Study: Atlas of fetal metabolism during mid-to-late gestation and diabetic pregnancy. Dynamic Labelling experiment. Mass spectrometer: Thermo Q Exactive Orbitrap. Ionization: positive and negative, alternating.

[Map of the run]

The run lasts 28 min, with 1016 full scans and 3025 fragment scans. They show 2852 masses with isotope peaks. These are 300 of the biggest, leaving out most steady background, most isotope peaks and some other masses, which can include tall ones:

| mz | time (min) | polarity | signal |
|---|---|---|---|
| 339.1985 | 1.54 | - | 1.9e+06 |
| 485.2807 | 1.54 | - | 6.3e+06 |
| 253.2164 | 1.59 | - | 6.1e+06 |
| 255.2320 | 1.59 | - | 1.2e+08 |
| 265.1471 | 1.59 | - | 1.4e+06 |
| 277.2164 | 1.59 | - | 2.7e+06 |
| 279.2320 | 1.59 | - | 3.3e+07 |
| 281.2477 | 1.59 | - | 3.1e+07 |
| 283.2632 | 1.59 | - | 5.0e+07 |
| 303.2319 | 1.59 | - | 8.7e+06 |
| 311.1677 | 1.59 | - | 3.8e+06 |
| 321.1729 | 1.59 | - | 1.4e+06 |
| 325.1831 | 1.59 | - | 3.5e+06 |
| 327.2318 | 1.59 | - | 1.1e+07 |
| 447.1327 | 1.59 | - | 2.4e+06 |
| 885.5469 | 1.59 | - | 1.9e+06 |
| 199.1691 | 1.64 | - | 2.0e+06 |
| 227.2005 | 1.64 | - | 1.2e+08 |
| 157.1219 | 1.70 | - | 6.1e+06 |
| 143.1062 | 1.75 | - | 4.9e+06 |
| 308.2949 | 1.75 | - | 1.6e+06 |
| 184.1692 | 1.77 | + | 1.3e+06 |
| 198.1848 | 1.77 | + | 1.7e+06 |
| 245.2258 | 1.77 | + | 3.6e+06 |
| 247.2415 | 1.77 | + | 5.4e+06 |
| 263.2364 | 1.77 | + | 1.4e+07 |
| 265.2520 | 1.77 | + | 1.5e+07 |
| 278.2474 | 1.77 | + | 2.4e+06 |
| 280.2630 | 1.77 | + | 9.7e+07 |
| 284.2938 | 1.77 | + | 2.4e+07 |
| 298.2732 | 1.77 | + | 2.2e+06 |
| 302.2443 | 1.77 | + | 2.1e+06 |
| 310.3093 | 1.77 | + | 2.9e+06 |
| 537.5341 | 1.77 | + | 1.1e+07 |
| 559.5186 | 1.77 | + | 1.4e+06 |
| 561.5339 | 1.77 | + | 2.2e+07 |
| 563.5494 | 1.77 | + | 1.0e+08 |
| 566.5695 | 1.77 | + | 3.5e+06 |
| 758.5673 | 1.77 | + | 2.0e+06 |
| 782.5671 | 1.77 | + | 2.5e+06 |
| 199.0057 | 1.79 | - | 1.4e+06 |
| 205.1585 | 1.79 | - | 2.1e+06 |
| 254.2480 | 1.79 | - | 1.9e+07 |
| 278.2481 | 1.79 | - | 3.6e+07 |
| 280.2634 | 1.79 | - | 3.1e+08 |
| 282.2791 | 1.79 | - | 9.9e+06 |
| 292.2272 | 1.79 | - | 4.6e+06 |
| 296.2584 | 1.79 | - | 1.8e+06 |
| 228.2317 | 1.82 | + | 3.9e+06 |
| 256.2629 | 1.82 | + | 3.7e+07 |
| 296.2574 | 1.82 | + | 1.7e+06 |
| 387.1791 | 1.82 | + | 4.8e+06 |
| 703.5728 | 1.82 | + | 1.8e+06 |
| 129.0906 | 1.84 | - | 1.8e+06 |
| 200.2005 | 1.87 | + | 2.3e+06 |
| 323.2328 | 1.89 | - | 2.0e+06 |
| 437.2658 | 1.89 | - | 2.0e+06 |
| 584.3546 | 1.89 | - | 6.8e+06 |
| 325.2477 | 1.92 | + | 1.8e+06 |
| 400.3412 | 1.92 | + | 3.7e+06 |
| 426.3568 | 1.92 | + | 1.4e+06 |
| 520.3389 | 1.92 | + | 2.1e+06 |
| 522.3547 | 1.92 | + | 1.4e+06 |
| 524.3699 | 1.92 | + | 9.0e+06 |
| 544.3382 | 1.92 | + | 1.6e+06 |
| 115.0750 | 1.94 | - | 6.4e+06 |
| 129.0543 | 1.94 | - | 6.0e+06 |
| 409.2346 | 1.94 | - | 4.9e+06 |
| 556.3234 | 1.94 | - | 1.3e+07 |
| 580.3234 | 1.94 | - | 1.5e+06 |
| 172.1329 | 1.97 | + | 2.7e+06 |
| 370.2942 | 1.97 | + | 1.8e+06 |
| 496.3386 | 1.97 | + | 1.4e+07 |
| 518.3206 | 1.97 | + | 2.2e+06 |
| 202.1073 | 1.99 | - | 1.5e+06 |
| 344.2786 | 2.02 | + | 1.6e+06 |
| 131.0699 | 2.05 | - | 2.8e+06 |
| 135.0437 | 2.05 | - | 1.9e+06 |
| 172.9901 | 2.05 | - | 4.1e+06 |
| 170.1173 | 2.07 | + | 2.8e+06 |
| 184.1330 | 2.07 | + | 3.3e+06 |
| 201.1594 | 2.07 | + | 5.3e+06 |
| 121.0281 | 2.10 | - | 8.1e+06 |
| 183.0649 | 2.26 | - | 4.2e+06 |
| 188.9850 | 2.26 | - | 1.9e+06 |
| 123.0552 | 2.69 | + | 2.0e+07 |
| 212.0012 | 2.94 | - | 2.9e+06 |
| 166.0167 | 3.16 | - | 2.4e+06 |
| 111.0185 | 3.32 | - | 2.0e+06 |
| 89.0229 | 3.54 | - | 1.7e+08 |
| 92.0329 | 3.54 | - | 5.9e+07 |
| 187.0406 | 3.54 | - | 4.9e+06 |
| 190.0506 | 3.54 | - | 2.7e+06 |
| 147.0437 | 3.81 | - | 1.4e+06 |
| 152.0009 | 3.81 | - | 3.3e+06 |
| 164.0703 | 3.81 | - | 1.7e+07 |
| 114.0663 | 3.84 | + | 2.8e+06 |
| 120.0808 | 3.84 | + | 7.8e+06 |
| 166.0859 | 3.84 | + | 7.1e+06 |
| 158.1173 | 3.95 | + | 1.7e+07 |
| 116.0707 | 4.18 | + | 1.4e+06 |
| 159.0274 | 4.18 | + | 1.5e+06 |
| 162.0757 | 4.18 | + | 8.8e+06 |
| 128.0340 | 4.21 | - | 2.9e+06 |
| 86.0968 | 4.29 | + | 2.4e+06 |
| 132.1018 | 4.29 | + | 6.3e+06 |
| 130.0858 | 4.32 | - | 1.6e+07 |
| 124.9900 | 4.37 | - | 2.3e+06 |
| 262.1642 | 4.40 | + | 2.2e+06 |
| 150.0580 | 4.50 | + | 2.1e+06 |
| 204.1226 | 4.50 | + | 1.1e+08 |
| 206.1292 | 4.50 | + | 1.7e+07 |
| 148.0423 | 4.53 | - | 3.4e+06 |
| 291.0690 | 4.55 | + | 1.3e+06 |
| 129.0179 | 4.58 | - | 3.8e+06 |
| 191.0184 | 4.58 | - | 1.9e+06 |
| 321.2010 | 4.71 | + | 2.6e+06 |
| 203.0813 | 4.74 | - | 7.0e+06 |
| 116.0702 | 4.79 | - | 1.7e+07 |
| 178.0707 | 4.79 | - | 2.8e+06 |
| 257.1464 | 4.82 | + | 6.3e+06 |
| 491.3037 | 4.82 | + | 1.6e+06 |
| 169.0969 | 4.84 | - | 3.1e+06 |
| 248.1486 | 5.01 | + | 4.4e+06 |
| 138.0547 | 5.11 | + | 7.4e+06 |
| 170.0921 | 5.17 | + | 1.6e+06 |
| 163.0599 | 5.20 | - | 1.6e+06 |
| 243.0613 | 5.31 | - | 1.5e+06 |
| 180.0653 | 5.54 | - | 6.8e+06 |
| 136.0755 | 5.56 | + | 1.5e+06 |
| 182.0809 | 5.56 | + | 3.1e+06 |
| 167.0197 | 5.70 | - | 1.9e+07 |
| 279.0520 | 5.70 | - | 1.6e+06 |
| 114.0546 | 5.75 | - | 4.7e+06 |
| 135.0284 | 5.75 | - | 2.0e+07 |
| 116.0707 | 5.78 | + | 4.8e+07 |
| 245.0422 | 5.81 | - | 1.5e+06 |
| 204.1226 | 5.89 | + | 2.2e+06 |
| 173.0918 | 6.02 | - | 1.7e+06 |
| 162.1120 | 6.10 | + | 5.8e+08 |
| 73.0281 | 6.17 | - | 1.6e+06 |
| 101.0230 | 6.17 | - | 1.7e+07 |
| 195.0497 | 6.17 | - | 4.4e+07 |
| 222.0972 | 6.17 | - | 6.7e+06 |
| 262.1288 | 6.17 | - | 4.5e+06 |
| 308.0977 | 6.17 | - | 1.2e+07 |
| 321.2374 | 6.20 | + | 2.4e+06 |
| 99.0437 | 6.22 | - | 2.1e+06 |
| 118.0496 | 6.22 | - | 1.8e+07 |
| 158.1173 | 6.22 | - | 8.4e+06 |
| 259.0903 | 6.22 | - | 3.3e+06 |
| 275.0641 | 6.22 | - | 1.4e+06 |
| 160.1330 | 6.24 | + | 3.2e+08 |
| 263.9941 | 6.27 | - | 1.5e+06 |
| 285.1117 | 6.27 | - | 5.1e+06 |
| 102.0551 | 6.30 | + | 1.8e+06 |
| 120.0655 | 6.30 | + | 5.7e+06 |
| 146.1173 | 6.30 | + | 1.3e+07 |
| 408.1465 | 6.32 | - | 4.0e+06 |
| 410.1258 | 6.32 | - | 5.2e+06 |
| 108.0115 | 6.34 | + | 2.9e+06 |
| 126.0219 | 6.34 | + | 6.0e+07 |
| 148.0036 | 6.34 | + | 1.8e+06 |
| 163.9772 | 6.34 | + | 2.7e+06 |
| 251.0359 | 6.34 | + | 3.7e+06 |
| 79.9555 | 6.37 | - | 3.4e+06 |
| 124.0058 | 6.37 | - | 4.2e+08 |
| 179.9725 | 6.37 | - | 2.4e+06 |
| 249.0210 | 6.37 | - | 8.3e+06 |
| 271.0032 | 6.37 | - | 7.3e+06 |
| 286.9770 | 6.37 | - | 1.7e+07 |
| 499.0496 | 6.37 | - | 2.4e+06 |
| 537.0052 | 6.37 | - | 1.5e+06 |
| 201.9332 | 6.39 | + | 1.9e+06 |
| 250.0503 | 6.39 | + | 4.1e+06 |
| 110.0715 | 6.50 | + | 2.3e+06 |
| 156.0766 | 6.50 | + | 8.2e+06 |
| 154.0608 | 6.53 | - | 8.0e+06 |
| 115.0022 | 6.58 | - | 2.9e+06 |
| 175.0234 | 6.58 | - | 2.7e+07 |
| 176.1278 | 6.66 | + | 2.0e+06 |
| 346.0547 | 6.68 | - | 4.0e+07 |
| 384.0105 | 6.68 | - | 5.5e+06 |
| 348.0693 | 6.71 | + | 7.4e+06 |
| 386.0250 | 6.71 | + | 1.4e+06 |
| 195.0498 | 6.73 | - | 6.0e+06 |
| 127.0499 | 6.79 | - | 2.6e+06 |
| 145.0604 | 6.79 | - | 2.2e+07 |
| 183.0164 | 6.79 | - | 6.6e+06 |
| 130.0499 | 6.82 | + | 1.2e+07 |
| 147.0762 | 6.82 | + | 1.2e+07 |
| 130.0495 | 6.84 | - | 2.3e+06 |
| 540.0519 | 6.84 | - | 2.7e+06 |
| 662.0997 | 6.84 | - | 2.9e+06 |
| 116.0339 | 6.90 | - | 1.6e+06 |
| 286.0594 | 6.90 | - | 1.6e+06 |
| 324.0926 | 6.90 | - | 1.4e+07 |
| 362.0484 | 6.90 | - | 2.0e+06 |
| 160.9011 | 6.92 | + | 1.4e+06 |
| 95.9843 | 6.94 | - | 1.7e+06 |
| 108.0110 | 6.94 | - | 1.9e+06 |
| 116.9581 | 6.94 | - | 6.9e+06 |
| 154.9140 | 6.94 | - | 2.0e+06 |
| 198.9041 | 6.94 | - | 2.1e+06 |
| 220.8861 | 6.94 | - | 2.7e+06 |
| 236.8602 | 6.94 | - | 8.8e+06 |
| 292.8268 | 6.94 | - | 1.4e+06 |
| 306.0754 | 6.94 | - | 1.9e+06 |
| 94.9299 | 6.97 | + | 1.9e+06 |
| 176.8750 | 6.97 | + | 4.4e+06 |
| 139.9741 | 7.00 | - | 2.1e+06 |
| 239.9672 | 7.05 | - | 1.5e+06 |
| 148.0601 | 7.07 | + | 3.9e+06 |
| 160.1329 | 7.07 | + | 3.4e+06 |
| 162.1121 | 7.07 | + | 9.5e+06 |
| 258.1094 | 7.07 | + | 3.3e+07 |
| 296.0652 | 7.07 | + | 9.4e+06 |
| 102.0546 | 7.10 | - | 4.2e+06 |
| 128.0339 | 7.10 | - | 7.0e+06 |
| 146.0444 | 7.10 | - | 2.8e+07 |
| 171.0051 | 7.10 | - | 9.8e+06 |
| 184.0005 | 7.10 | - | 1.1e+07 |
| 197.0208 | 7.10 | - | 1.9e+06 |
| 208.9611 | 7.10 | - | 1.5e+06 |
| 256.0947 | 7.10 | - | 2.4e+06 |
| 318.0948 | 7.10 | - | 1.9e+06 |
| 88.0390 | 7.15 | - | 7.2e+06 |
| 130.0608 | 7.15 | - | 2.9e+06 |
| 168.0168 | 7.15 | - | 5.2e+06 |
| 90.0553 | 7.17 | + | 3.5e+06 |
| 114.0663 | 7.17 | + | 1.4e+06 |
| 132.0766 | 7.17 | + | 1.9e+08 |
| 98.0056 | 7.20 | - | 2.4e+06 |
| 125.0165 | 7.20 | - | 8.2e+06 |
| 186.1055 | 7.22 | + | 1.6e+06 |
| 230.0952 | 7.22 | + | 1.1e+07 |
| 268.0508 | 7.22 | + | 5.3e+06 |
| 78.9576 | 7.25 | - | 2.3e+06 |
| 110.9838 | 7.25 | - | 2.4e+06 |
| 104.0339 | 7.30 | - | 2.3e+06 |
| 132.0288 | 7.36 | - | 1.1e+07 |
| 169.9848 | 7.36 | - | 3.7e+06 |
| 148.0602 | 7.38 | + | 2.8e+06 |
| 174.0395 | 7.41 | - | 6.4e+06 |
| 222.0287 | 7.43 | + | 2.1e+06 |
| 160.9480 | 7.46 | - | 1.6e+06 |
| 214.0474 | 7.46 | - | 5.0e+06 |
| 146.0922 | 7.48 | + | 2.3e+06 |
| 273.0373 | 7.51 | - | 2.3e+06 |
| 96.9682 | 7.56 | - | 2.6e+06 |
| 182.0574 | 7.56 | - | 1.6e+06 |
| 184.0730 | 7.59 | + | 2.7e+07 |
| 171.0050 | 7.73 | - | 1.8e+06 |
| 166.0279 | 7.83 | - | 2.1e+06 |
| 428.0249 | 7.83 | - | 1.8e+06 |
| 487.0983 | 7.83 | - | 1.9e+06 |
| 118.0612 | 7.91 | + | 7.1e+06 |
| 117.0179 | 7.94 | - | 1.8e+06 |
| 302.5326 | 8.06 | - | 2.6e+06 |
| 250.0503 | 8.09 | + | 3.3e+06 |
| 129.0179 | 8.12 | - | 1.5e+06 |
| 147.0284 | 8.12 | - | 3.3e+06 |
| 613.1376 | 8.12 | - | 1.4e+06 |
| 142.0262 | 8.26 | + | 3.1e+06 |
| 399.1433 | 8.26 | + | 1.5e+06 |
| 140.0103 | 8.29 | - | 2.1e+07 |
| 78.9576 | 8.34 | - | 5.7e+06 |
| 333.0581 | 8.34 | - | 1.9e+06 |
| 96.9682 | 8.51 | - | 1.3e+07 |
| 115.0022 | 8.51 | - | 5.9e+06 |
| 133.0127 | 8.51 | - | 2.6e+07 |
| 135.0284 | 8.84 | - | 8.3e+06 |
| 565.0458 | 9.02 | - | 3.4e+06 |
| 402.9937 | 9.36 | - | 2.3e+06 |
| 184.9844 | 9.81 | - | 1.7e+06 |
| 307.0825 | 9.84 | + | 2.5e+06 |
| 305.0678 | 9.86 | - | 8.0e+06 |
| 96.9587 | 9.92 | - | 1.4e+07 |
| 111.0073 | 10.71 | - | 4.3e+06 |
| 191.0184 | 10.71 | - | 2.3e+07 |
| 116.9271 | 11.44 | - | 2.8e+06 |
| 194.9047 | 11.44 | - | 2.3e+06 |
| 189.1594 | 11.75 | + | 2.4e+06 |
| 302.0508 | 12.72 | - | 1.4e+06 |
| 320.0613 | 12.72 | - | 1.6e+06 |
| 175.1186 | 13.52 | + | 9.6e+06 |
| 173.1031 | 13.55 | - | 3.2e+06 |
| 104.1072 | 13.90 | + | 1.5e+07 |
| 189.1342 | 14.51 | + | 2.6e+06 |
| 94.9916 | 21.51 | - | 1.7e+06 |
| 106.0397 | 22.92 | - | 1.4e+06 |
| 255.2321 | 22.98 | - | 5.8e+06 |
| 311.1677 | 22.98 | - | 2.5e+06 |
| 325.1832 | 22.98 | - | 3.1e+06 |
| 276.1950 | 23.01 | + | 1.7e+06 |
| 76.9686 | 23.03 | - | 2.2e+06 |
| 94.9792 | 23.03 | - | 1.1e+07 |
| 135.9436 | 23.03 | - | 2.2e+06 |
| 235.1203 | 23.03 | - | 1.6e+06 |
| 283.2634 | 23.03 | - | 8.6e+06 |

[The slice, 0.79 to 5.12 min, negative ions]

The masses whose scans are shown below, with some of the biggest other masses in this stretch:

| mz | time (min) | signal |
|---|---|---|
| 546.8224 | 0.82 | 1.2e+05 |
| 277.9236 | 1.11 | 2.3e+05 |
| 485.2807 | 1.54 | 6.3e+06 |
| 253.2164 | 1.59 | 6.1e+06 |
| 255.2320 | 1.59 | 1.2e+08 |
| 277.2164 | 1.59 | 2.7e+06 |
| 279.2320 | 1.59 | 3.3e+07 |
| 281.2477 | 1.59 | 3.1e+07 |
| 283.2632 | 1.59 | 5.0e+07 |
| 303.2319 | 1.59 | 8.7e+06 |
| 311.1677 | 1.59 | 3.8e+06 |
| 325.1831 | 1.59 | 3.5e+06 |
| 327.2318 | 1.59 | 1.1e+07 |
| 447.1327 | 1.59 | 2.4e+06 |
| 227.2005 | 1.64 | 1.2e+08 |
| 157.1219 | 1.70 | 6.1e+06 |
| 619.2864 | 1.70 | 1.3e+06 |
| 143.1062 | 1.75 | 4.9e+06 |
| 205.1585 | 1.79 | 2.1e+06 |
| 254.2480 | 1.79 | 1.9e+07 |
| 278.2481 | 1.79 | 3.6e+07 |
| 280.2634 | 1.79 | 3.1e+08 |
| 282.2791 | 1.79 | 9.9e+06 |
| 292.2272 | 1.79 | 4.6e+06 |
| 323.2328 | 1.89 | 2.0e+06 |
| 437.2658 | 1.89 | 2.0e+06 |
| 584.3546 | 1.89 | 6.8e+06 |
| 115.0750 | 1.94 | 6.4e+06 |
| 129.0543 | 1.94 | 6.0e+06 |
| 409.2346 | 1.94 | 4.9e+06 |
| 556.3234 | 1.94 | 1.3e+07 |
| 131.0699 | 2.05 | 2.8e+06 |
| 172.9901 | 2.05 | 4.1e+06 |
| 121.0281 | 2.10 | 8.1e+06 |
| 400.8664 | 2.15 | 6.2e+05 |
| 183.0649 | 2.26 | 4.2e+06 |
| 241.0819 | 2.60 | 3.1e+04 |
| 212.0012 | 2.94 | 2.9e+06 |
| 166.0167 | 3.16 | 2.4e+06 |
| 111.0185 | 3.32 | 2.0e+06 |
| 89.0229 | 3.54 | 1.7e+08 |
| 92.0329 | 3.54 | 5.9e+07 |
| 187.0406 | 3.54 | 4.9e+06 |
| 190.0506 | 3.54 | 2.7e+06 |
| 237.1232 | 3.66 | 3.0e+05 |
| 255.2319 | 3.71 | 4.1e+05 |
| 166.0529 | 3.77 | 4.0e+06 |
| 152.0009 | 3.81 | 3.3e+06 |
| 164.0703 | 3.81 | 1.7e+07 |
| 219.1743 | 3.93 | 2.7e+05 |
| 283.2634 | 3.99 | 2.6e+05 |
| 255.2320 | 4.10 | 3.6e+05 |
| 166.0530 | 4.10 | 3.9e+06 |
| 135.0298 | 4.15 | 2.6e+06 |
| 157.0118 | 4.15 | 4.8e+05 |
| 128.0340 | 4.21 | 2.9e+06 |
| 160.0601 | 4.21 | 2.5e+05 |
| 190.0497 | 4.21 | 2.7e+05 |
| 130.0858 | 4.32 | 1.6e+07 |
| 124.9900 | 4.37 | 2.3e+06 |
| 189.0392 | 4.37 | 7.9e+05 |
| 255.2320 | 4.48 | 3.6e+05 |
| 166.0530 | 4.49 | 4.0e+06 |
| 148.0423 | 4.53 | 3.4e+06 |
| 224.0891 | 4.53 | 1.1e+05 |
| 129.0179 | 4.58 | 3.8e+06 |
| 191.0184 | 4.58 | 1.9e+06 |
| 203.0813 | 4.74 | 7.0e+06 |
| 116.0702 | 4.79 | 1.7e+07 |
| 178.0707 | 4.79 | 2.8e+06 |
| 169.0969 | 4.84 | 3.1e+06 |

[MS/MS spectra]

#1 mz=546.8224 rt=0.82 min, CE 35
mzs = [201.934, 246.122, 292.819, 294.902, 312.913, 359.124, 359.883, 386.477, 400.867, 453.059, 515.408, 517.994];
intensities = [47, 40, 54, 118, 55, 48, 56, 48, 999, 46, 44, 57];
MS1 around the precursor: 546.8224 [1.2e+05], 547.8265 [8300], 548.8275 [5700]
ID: Likely inorganic or metal-containing ion.

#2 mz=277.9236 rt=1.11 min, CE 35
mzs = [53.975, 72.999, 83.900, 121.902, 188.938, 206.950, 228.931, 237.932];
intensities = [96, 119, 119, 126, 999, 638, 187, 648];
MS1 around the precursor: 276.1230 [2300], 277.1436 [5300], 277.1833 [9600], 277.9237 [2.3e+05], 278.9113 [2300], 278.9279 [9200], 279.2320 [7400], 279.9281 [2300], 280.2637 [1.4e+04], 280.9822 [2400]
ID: Likely inorganic or metal-containing ion.

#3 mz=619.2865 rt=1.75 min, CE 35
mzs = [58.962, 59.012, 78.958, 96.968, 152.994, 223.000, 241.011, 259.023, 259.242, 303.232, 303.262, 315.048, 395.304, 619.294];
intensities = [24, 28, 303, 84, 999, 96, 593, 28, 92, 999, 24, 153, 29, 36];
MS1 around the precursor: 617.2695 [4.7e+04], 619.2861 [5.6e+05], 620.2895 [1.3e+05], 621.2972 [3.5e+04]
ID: Lipid: LPI 20:4 (C29H49O12P, [M-H]-). The chain is known only by its carbons and double bonds.

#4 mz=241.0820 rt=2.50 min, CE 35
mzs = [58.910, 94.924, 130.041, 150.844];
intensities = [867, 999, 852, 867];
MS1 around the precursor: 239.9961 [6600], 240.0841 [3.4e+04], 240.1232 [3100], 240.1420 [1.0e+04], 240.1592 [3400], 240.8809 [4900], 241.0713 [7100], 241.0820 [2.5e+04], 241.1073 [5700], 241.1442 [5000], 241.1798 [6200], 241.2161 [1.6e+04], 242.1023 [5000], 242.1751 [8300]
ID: Ion formula probably C10H13N2O5-. The spectrum may be mixed.

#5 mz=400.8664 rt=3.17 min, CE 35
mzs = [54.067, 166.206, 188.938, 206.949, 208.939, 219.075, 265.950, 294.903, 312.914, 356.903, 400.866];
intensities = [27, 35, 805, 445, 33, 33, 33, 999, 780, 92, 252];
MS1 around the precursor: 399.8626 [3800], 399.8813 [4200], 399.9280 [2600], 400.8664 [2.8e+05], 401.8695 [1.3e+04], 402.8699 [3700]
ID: Likely inorganic or metal-containing ion.

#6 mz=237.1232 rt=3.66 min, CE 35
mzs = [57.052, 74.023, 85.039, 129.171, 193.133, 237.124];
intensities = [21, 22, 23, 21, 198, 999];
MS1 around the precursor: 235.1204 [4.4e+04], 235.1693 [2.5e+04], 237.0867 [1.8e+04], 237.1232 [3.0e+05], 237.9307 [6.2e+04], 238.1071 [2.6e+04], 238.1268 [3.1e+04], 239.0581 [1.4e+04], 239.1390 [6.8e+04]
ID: Composition C12H17N2O3-; not identified further. A better scan would help confirm this.

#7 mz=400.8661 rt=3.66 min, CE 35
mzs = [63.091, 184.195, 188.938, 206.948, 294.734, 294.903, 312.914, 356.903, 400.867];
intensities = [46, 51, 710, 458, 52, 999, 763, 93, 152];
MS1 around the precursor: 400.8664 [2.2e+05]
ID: Likely inorganic or metal-containing ion.

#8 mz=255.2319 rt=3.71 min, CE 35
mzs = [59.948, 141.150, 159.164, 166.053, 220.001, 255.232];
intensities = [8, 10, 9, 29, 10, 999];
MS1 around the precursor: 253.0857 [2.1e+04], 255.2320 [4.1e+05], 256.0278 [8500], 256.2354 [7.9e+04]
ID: Ion formula probably C16H31O2-.

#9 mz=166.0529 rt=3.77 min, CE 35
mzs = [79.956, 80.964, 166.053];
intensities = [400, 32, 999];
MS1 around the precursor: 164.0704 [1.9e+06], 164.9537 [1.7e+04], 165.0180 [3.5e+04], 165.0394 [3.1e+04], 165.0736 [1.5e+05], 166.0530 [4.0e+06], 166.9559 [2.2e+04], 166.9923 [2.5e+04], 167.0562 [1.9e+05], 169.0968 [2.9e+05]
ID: Likely inorganic or metal-containing ion. A better scan would help confirm this.

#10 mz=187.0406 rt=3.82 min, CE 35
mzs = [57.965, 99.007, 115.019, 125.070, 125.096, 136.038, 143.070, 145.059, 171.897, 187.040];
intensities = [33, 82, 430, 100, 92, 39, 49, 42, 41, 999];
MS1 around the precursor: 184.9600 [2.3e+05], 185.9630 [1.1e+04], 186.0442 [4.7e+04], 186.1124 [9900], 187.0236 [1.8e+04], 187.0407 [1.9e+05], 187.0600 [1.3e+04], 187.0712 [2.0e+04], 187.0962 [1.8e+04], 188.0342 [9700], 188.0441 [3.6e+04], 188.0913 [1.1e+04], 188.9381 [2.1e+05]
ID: Formula candidates: C11H7O3- 0.37.

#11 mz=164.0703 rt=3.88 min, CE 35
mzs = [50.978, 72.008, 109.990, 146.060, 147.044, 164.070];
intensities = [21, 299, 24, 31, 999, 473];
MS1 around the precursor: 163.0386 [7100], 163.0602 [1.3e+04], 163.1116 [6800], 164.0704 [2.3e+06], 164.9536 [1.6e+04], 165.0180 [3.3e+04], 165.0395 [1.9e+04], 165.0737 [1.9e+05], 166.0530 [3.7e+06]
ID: Composition C9H10NO2-; not identified further. A better scan would help confirm this.

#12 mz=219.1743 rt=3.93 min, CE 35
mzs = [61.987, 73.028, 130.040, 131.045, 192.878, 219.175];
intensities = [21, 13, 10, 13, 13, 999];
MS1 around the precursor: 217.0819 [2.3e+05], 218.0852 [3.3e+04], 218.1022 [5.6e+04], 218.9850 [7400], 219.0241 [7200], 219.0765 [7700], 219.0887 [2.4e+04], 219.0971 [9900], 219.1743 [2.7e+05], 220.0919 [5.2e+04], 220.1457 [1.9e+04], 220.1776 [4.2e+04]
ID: Ion formula probably C15H23O-.

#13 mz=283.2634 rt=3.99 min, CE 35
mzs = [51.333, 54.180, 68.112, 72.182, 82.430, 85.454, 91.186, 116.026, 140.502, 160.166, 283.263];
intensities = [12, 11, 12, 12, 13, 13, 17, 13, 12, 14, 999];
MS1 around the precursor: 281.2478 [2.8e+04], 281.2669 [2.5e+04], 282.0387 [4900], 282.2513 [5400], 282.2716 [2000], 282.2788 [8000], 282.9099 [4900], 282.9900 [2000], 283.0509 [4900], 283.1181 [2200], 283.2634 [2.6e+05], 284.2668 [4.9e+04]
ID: Composition C18H35O2-; not identified further. A better scan would help confirm this.

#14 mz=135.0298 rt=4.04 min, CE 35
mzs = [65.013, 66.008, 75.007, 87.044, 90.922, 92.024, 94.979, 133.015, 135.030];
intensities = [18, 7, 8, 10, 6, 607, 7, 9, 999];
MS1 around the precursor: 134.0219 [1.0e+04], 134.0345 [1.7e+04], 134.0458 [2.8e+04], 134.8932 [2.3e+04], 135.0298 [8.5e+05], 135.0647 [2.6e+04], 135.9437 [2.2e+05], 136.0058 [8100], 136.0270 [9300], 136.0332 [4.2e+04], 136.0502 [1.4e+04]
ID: Ion formula probably C4H7O5-. This ion alone may not settle the call.

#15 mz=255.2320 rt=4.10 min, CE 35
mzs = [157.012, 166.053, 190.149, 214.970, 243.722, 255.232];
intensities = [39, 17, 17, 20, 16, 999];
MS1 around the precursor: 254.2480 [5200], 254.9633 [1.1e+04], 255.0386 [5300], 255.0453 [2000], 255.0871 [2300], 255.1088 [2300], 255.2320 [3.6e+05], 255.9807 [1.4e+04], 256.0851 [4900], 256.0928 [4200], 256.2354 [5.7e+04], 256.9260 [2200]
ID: Ion formula probably C16H31O2-.

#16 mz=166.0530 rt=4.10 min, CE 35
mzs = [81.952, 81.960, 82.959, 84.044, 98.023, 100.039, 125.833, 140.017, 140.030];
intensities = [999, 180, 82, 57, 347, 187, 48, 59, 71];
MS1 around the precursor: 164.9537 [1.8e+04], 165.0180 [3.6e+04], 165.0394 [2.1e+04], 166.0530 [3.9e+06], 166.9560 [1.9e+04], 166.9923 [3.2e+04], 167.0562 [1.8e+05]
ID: Likely inorganic or metal-containing ion. A better scan would help confirm this.

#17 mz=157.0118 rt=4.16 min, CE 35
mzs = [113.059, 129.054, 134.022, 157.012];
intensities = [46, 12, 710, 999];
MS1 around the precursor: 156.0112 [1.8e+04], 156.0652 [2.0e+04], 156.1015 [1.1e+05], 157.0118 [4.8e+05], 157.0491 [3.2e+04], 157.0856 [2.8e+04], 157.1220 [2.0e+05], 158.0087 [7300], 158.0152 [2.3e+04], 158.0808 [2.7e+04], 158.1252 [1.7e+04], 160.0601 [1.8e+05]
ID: Ion formula probably C5H2N4NaO-. This ion alone may not settle the call.

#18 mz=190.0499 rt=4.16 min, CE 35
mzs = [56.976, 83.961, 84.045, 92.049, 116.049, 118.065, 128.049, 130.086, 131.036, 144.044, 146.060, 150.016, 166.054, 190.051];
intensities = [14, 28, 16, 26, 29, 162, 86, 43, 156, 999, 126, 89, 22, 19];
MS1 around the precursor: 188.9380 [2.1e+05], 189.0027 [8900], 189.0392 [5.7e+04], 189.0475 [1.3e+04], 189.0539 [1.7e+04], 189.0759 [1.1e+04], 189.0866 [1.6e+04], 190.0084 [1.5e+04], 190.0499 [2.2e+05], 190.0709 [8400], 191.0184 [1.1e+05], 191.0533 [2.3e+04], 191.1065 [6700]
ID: Composition C10H8NO3-; not identified further.

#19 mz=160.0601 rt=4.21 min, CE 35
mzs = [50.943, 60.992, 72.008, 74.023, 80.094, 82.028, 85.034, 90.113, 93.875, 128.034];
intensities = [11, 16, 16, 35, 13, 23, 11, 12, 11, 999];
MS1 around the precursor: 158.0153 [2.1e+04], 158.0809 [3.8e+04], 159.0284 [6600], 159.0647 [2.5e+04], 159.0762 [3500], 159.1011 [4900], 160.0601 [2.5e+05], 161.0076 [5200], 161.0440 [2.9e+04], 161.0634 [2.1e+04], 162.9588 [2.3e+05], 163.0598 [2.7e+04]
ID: Composition C6H10NO4-; not identified further. A better scan would help confirm this.

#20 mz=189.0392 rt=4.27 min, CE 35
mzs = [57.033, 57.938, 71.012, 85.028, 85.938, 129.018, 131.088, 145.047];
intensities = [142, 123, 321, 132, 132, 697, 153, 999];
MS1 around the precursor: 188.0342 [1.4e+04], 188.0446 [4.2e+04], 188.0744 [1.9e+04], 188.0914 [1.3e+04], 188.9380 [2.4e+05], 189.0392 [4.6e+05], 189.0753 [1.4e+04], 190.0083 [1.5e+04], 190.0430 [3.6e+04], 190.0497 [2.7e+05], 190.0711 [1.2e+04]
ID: Ion formula probably C7H9O6-. A better scan would help confirm this.

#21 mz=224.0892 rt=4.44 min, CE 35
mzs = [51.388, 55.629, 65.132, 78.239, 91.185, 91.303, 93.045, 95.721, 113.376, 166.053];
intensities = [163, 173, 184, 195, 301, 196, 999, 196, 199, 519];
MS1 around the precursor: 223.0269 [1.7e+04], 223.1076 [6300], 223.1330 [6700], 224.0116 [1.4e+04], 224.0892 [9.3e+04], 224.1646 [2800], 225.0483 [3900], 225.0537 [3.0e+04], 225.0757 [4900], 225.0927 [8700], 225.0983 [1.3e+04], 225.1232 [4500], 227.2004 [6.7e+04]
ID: Ion formula probably C9H15NNaO4-. This ion alone may not settle the call. Much of the strong signal is not assigned to this ion.

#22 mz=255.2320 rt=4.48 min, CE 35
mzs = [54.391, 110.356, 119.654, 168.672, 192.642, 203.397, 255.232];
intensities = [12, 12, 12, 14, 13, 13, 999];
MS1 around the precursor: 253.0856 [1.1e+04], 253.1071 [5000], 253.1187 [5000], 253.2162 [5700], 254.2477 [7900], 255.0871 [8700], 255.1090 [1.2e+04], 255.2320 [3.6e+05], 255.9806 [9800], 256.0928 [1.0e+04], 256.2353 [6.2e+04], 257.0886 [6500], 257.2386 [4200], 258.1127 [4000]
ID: Composition C16H31O2-; not identified further. A better scan would help confirm this.

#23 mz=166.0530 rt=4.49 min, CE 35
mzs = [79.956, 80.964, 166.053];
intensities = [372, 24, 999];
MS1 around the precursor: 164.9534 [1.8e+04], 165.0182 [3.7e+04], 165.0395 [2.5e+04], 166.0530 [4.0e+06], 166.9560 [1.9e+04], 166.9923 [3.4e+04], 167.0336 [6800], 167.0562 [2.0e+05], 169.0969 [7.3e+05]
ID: Likely inorganic or metal-containing ion. A better scan would help confirm this.

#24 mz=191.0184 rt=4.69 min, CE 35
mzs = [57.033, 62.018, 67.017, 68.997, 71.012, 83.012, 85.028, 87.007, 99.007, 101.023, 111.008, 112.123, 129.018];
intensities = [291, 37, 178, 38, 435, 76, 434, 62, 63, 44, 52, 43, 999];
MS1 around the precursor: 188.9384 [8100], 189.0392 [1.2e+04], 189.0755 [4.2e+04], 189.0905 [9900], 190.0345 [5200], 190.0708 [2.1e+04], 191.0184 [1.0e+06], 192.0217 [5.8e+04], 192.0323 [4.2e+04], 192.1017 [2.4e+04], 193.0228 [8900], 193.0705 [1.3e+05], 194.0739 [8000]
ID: Composition C6H7O7-; not identified further.

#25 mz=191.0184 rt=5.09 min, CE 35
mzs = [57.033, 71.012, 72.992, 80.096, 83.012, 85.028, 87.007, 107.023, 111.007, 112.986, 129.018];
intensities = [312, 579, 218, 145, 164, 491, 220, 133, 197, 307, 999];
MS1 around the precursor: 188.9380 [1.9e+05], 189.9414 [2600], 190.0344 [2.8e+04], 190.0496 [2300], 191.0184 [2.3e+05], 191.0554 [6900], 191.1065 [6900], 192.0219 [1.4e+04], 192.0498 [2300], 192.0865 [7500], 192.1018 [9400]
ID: Composition C6H7O7-; not identified further.

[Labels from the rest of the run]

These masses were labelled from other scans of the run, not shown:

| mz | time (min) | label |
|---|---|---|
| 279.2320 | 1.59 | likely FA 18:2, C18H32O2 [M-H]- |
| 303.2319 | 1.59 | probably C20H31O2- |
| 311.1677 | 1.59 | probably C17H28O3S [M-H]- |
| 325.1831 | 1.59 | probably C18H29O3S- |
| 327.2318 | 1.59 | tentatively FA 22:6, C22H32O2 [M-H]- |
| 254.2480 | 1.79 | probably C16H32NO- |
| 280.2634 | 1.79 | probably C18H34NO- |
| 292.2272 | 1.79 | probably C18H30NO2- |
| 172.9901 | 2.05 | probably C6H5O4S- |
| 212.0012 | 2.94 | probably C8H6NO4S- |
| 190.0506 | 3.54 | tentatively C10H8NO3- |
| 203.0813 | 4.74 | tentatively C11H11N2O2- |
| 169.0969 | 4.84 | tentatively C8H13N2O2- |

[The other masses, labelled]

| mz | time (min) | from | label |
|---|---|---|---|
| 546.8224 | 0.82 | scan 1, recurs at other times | probably an inorganic or metal-containing ion (perhaps background, or a peak's tail) |
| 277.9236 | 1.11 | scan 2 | probably an inorganic or metal-containing ion |
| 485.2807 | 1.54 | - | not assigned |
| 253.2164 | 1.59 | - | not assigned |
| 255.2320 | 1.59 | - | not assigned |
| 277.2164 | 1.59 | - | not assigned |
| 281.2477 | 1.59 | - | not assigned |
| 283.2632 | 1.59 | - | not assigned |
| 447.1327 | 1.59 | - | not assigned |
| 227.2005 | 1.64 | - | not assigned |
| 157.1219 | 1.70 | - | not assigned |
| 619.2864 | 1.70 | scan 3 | LPI 20:4, C29H49O12P [M-H]- |
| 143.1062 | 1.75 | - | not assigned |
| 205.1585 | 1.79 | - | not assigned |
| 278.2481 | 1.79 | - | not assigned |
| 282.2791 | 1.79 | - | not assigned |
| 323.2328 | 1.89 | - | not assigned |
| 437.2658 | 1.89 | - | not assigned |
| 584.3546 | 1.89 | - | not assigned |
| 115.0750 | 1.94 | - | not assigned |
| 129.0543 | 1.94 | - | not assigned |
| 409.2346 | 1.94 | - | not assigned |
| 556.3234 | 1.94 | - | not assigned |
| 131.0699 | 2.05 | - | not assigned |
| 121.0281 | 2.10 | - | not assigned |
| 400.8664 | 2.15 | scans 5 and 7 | probably an inorganic or metal-containing ion |
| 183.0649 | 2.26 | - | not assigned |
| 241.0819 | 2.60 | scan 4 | tentatively C10H13N2O5- (the spectrum may be mixed) |
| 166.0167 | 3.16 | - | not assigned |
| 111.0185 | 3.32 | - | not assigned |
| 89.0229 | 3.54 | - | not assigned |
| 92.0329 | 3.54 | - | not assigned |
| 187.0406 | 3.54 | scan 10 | not assigned |
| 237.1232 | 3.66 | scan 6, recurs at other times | probably C12H17N2O3- (perhaps background, or a peak's tail) |
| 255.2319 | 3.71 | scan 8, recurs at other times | tentatively C16H31O2- (perhaps background, or a peak's tail) |
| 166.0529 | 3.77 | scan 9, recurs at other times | probably an inorganic or metal-containing ion (perhaps background, or a peak's tail) |
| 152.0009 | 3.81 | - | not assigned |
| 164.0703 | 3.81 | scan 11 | probably C9H10NO2- |
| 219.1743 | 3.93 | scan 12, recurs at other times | tentatively C15H23O- (perhaps background, or a peak's tail) |
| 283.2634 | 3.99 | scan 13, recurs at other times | probably C18H35O2- (perhaps background, or a peak's tail) |
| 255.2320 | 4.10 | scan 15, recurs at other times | tentatively C16H31O2- (perhaps background, or a peak's tail) |
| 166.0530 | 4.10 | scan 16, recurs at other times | probably an inorganic or metal-containing ion (perhaps background, or a peak's tail) |
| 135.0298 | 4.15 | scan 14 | tentatively C4H7O5- |
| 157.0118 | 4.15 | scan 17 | tentatively C5H2N4NaO- |
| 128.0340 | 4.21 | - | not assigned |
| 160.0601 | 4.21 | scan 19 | probably C6H10NO4- |
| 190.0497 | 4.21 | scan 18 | probably C10H8NO3- |
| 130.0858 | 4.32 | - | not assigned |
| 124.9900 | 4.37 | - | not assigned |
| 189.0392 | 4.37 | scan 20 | tentatively C7H9O6- |
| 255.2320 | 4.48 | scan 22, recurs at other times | probably C16H31O2- (perhaps background, or a peak's tail) |
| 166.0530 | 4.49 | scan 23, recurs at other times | probably an inorganic or metal-containing ion (perhaps background, or a peak's tail) |
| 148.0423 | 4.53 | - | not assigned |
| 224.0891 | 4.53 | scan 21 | tentatively C9H15NNaO4- (the spectrum may be mixed) |
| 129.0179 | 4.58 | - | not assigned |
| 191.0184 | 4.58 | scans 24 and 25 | probably C6H7O7- |
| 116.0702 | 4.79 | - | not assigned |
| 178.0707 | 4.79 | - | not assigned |